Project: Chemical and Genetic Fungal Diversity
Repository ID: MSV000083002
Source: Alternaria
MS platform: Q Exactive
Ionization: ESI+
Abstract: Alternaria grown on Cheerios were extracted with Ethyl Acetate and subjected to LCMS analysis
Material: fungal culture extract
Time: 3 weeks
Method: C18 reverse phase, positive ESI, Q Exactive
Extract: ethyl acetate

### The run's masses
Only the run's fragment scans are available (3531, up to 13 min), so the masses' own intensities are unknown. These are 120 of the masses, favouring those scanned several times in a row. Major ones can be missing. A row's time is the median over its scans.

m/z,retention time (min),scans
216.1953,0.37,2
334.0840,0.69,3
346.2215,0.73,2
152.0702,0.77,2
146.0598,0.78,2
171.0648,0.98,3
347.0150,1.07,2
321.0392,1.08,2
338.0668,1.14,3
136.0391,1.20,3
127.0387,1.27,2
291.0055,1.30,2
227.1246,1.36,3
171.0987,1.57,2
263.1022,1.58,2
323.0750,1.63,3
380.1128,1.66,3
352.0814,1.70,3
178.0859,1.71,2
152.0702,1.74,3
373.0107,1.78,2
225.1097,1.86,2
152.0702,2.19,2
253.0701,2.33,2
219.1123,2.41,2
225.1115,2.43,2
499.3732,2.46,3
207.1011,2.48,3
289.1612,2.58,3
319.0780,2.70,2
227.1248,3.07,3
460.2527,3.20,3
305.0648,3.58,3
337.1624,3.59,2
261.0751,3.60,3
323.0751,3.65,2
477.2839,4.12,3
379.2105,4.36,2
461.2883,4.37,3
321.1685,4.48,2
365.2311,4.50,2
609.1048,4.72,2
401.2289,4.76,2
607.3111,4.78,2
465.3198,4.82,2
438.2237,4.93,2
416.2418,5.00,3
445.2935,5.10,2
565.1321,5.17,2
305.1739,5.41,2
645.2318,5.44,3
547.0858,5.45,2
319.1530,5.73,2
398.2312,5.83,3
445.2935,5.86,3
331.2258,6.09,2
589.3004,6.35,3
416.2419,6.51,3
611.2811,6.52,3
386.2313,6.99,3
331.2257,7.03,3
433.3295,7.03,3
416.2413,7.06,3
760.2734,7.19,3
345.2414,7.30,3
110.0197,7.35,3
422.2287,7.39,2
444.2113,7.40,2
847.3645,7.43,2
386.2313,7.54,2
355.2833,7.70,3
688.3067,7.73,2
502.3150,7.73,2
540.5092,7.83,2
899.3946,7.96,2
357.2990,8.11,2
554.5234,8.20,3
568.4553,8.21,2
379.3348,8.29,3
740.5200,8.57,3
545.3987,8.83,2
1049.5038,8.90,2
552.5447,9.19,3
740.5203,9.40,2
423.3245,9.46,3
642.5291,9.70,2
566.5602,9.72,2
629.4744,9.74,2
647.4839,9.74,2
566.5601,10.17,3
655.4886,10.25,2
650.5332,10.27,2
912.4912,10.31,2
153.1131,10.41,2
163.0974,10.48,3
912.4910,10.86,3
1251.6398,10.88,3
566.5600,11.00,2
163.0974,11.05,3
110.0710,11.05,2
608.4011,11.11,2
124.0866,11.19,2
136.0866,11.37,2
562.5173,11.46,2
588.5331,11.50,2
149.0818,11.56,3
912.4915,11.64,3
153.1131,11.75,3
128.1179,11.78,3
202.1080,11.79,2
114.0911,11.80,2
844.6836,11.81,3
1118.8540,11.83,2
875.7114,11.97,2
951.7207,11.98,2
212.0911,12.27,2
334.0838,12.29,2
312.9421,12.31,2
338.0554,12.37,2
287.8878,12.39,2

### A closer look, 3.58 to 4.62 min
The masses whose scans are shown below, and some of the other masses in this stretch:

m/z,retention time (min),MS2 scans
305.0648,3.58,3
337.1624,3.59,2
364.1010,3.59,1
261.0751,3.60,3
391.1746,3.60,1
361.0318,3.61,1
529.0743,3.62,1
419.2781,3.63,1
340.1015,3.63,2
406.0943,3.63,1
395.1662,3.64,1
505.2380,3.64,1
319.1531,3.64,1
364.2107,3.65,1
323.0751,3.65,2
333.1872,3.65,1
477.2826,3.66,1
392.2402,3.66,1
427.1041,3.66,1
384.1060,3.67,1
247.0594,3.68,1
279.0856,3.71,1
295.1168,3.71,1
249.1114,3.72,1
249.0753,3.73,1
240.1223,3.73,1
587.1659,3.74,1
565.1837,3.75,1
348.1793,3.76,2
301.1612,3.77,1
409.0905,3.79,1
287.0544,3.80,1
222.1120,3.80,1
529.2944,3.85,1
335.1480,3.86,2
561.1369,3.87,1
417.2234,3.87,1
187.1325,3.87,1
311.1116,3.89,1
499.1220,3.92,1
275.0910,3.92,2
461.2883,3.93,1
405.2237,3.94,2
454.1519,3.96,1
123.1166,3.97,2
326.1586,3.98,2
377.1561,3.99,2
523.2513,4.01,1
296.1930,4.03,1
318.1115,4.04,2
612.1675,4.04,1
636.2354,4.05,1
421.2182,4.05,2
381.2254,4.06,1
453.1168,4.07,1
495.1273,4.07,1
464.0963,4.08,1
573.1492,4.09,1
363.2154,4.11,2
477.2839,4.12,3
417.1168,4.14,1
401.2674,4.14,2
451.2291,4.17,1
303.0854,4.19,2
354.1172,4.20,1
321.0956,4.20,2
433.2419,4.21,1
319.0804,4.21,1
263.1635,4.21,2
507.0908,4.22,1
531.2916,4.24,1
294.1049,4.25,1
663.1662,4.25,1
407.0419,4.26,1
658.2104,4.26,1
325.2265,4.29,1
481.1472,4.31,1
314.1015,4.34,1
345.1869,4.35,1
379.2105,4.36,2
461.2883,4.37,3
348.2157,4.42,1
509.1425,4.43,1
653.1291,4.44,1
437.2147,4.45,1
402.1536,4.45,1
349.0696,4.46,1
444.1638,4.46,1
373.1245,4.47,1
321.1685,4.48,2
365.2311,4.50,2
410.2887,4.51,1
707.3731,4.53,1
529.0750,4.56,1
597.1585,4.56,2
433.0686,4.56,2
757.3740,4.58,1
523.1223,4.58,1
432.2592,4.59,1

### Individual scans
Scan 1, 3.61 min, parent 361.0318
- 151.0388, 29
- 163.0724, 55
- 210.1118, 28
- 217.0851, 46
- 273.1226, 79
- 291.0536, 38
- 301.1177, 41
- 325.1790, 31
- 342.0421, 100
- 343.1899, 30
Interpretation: Not annotated.

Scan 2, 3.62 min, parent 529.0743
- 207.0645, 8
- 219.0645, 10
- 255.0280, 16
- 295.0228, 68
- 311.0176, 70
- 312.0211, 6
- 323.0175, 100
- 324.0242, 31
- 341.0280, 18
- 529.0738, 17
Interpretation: Tentative composition C28H17O11+. This ion alone may not settle the call.

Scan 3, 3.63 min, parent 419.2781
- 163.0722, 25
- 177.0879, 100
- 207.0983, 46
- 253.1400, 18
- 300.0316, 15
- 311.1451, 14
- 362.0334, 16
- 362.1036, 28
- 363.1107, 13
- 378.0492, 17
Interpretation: Tentative composition C25H39O5+. Some main peaks are unassigned, so the spectrum may be mixed.

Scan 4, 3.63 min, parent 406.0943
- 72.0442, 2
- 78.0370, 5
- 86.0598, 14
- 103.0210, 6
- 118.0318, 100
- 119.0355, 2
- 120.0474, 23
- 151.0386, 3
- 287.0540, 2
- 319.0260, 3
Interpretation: Tentative composition C19H20NO7S+.

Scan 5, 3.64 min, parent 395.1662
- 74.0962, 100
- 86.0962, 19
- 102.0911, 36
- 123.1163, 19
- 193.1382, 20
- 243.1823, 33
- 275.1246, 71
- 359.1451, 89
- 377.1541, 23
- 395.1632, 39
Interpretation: Mass differences fit 2 H2O to 359.1451. Fragments with one fitting formula: 123.1163 C9H15+, 102.0911 C5H12NO+, 86.0962 C5H12N+, 74.0962 C4H12N+.

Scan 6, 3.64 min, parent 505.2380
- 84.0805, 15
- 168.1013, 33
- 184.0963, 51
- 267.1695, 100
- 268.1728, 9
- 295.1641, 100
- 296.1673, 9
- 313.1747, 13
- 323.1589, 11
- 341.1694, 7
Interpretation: Fragments with one fitting formula: 84.0805 C5H10N+. Candidate ion formulas, none certain: C22H37N2O11+, score 0.83. The first would be C22H36N2O11 as [M+H]+.

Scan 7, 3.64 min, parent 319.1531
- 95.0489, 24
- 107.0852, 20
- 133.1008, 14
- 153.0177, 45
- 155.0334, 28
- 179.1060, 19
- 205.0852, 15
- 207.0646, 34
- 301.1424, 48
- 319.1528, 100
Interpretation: The ion is C18H23O5+.

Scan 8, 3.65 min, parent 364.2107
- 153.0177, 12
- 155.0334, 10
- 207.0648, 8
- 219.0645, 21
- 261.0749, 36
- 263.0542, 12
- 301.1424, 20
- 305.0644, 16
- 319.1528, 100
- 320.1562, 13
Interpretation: Mass differences fit C2H7N to 319.1528. Ion C20H30NO5+, likely [M+NH4]+ of C20H26O5; structure open.

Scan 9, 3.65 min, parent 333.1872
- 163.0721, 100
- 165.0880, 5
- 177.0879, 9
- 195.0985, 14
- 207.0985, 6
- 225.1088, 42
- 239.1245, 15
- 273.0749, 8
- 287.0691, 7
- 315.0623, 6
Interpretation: Ion C12H25N6O5+, likely [M+H]+ of C12H24N6O5; structure open.
Structure candidates for C12H24N6O5 [M+H]+, most likely first: 47% COCN(COC)c1nc(NCO)nc(N(COC)COC)n1; 30% COCNc1nc(N(CO)COC)nc(N(COC)COC)n1; 23% none of these

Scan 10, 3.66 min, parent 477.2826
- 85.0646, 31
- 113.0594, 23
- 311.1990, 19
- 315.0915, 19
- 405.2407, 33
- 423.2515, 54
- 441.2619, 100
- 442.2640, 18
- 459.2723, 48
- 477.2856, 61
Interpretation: The ion is C27H41O7+.

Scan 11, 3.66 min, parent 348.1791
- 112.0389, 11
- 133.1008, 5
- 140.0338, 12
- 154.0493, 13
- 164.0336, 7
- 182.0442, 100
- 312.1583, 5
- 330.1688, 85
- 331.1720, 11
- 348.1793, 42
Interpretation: Ion C19H26NO5+, likely [M+H]+ of C19H25NO5; structure open.

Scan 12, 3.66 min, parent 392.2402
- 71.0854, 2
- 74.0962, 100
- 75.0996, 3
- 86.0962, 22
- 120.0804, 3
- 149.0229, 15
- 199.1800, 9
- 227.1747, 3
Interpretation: Fragments with one fitting formula: 86.0962 C5H12N+, 74.0962 C4H12N+.

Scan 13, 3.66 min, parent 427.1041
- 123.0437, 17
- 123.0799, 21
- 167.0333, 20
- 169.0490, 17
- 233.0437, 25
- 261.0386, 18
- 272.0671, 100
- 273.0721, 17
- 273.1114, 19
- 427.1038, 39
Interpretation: Ion C19H23O9S+, likely [M+H]+ of C19H22O9S; structure open.
Structure candidates for C19H22O9S [M+H]+, most likely first: 11% Cyclosulfoxicurvularin, CC1CCCC2C(C(=O)c3c(O)cc(O)cc3CC(=O)O1)C(O)(C(=O)O)C[S+]2[O-]; 89% none of these

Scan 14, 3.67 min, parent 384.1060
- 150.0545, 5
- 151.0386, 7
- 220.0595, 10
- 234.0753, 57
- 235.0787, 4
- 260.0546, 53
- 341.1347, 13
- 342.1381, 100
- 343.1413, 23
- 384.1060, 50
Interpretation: Ion C20H18NO7+, likely [M+H]+ of C20H17NO7; structure open.

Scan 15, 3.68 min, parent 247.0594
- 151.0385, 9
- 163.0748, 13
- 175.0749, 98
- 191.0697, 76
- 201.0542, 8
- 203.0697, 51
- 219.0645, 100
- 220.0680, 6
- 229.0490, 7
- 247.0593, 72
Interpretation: The ion is C13H11O5+.

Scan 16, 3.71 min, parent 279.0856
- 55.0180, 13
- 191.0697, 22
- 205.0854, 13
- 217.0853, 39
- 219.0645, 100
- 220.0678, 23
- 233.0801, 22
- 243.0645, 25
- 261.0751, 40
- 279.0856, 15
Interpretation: Ion C14H15O6+, likely [M+H]+ of C14H14O6; structure open.

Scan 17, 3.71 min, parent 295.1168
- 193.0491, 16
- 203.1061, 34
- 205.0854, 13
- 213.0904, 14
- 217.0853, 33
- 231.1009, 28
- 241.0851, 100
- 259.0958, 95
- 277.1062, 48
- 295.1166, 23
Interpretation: The ion is C15H19O6+.

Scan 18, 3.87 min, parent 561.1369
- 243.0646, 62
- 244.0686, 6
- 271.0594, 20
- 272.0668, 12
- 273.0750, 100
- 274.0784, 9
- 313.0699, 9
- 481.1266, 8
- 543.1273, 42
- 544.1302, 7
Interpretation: Ion C30H25O11+, likely [M+H]+ of C30H24O11; structure open.

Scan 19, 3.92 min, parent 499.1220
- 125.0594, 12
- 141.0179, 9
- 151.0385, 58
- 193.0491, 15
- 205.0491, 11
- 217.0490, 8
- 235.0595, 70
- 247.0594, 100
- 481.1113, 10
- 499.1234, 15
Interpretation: The ion is C25H23O11+.

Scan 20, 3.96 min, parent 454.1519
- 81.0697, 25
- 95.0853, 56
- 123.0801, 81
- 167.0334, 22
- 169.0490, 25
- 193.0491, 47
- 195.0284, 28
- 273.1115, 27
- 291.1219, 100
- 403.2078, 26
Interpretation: Ion C21H28NO8S+, likely [M+H]+ of C21H27NO8S; structure open.
Structure candidates for C21H27NO8S [M+H]+, most likely first: 20% CC(=O)NC(CSC1CCCC(C)OC(=O)Cc2cc(O)cc(O)c2C(=O)C1)C(=O)O (in silico); 80% none of these

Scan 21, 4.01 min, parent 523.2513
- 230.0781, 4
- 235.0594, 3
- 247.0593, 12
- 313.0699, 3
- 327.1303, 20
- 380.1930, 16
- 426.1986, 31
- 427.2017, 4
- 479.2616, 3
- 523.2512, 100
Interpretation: Ion C26H36N4NaO6+, likely [M+Na]+ of C26H36N4O6; structure open.

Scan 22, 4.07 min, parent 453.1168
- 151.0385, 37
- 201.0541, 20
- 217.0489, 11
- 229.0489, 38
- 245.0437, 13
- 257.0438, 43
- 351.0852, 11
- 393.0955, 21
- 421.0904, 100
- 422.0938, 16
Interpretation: Ion C24H21O9+, likely [M+H]+ of C24H20O9; structure open.

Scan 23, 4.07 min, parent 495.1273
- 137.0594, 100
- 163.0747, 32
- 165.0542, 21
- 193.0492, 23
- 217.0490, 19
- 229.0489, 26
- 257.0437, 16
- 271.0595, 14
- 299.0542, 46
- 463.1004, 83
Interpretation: Ion C26H23O10+, likely [M+H]+ of C26H22O10; structure open.

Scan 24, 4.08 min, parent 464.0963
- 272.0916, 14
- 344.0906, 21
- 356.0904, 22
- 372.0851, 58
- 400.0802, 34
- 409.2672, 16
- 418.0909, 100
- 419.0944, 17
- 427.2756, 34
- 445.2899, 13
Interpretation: Ion C24H18NO9+, likely [M+H]+ of C24H17NO9; structure open.

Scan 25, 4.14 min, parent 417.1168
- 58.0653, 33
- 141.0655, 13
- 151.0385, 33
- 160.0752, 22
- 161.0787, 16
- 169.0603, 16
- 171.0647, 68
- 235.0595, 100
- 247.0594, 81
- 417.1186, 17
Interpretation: Ion C21H21O9+, likely [M+H]+ of C21H20O9; structure open.

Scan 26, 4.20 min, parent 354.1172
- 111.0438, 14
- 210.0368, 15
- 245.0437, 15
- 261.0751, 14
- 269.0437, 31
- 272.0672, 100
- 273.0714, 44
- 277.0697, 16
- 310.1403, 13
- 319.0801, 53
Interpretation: Ion C16H20NO8+, likely [M+NH4]+ of C16H16O8; structure open.

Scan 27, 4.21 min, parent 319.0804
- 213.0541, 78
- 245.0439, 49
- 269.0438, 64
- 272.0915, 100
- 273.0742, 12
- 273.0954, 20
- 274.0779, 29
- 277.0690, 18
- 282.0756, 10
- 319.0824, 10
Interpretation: Appears at about the same time as scan 26, and together they fit one molecule, C16H16O8, as [M+NH4]+ there and [M+H-H2O]+ here. The ion is then C16H15O7+.
Structure candidates for C16H14O7 [M+H]+, most likely first: 4% COC(=O)C1c2c(oc3cc(CO)cc(O)c3c2=O)C=CC1O; 3% Globosuxanthone E, COC(=O)C1(O)c2c(oc3cccc(O)c3c2=O)C=C(C)C1O; 3% Isofusidienol D, COC(=O)C1=COCCc2oc3cc(CO)cc(O)c3c(=O)c21; 90% none of these

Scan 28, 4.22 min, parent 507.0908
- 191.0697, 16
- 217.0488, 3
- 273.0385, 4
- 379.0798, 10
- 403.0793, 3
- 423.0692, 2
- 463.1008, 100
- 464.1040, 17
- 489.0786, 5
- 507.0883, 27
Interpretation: Tentative composition C26H19O11+.

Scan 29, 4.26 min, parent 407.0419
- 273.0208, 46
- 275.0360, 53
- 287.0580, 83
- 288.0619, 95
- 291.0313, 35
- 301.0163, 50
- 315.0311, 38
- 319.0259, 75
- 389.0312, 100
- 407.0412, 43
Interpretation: Tentative composition C18H15O9S+.

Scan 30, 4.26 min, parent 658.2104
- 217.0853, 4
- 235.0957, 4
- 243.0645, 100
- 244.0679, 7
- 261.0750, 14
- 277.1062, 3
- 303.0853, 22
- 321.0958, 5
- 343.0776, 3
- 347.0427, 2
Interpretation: The ion is C32H36NO14+. This ion alone may not settle the call.

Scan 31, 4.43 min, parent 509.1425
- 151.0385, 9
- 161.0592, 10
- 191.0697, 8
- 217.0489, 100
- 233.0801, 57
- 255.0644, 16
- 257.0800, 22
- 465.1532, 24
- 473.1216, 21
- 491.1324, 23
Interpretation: Tentative composition C27H25O10+.

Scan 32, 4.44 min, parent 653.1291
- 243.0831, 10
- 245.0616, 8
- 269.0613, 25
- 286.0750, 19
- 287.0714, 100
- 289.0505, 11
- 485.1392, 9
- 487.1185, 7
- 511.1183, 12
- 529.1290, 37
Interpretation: Candidate ion formulas, none certain: C20H31N4NaO17P+, score 0.57. The first would be C20H31N4O17P as [M+Na]+.

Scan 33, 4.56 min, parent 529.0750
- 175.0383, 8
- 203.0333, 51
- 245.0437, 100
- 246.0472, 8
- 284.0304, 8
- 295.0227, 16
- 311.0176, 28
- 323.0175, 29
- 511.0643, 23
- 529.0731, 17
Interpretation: The ion is C28H17O11+.

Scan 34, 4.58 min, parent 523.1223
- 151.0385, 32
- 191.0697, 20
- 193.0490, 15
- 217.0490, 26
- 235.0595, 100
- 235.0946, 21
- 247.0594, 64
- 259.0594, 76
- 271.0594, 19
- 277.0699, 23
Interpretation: Ion C27H23O11+, likely [M+H]+ of C27H22O11; structure open.

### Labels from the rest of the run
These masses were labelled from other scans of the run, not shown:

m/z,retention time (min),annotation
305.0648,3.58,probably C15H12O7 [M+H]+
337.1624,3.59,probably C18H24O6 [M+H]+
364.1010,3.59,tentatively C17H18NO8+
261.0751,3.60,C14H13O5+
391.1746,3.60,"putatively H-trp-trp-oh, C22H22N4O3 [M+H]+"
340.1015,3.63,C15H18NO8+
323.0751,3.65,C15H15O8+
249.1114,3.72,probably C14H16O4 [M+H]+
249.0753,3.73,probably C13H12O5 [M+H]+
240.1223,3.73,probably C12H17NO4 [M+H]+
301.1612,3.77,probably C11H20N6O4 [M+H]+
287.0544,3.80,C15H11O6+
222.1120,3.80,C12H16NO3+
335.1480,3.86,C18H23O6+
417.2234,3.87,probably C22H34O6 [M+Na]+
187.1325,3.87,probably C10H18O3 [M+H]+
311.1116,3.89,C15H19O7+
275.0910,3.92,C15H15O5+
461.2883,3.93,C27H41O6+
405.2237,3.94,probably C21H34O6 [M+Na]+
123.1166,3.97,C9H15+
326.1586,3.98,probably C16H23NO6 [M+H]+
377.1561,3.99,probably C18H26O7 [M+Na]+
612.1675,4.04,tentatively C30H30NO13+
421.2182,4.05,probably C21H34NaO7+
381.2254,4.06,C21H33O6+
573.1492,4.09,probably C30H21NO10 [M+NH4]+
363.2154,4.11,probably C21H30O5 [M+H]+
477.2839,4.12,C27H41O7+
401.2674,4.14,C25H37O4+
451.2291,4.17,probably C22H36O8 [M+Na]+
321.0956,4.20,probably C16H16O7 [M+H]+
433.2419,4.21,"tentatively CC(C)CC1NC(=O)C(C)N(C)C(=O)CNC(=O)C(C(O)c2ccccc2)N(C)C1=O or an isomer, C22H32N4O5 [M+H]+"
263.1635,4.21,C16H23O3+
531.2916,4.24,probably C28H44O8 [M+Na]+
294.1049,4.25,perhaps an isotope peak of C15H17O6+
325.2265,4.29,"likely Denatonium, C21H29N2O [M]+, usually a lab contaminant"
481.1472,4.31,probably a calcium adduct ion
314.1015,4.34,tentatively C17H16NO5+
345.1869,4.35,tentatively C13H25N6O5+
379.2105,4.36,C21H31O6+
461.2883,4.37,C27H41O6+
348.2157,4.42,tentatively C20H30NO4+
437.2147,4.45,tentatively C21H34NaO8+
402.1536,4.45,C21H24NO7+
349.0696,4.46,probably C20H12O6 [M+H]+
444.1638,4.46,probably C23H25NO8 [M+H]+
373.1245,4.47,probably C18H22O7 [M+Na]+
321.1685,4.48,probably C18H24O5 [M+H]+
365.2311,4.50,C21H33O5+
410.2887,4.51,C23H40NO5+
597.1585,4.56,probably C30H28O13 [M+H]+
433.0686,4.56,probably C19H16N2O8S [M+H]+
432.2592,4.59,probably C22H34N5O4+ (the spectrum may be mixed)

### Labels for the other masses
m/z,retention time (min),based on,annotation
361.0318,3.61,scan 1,unlabelled
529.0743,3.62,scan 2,tentatively C28H17O11+
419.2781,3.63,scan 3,tentatively C25H39O5+ (the spectrum may be mixed)
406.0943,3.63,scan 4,tentatively C19H20NO7S+
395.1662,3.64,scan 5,unlabelled
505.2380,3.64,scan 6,unlabelled
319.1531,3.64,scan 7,C18H23O5+
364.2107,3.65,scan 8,probably C20H26O5 [M+NH4]+
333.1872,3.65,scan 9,probably C12H24N6O5 [M+H]+
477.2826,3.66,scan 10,C27H41O7+
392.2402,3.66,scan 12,unlabelled
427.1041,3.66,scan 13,probably C19H22O9S [M+H]+
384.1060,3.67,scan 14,probably C20H17NO7 [M+H]+
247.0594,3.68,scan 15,C13H11O5+
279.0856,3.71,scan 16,probably C14H14O6 [M+H]+
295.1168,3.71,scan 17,C15H19O6+
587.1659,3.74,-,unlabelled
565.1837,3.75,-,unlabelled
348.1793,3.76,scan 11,probably C19H25NO5 [M+H]+
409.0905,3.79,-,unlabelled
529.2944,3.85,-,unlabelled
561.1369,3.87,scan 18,probably C30H24O11 [M+H]+
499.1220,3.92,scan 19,C25H23O11+
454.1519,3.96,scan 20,probably C21H27NO8S [M+H]+
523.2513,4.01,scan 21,probably C26H36N4O6 [M+Na]+
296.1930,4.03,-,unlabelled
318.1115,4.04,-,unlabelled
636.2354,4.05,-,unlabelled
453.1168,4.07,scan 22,probably C24H20O9 [M+H]+
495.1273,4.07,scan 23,probably C26H22O10 [M+H]+
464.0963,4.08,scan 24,probably C24H17NO9 [M+H]+
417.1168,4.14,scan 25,probably C21H20O9 [M+H]+
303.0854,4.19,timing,probably [M+H-H2O]+ of the molecule that gives 321.0956 (C16H16O7)
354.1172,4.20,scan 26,probably C16H16O8 [M+NH4]+
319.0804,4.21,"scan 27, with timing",probably [M+H-H2O]+ of the molecule that gives 354.1172 (C16H16O8)
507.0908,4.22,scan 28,tentatively C26H19O11+
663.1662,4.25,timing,probably [2M+Na]+ of the molecule that gives 321.0956 (C16H16O7)
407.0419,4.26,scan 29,tentatively C18H15O9S+
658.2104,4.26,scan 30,probably C32H36NO14+
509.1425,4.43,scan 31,tentatively C27H25O10+
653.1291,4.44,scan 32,unlabelled
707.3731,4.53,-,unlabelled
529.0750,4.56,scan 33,C28H17O11+
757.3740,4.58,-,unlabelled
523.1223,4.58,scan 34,probably C27H22O11 [M+H]+

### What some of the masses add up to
- At 4.20 min, 2 masses probably come from one molecule, C16H16O8: 354.1172 [M+NH4]+ and 319.0804 [M+H-H2O]+.
- At 4.20 min, 3 masses probably come from one molecule, C16H16O7: 321.0956 [M+H]+, 303.0854 [M+H-H2O]+ and 663.1662 [2M+Na]+.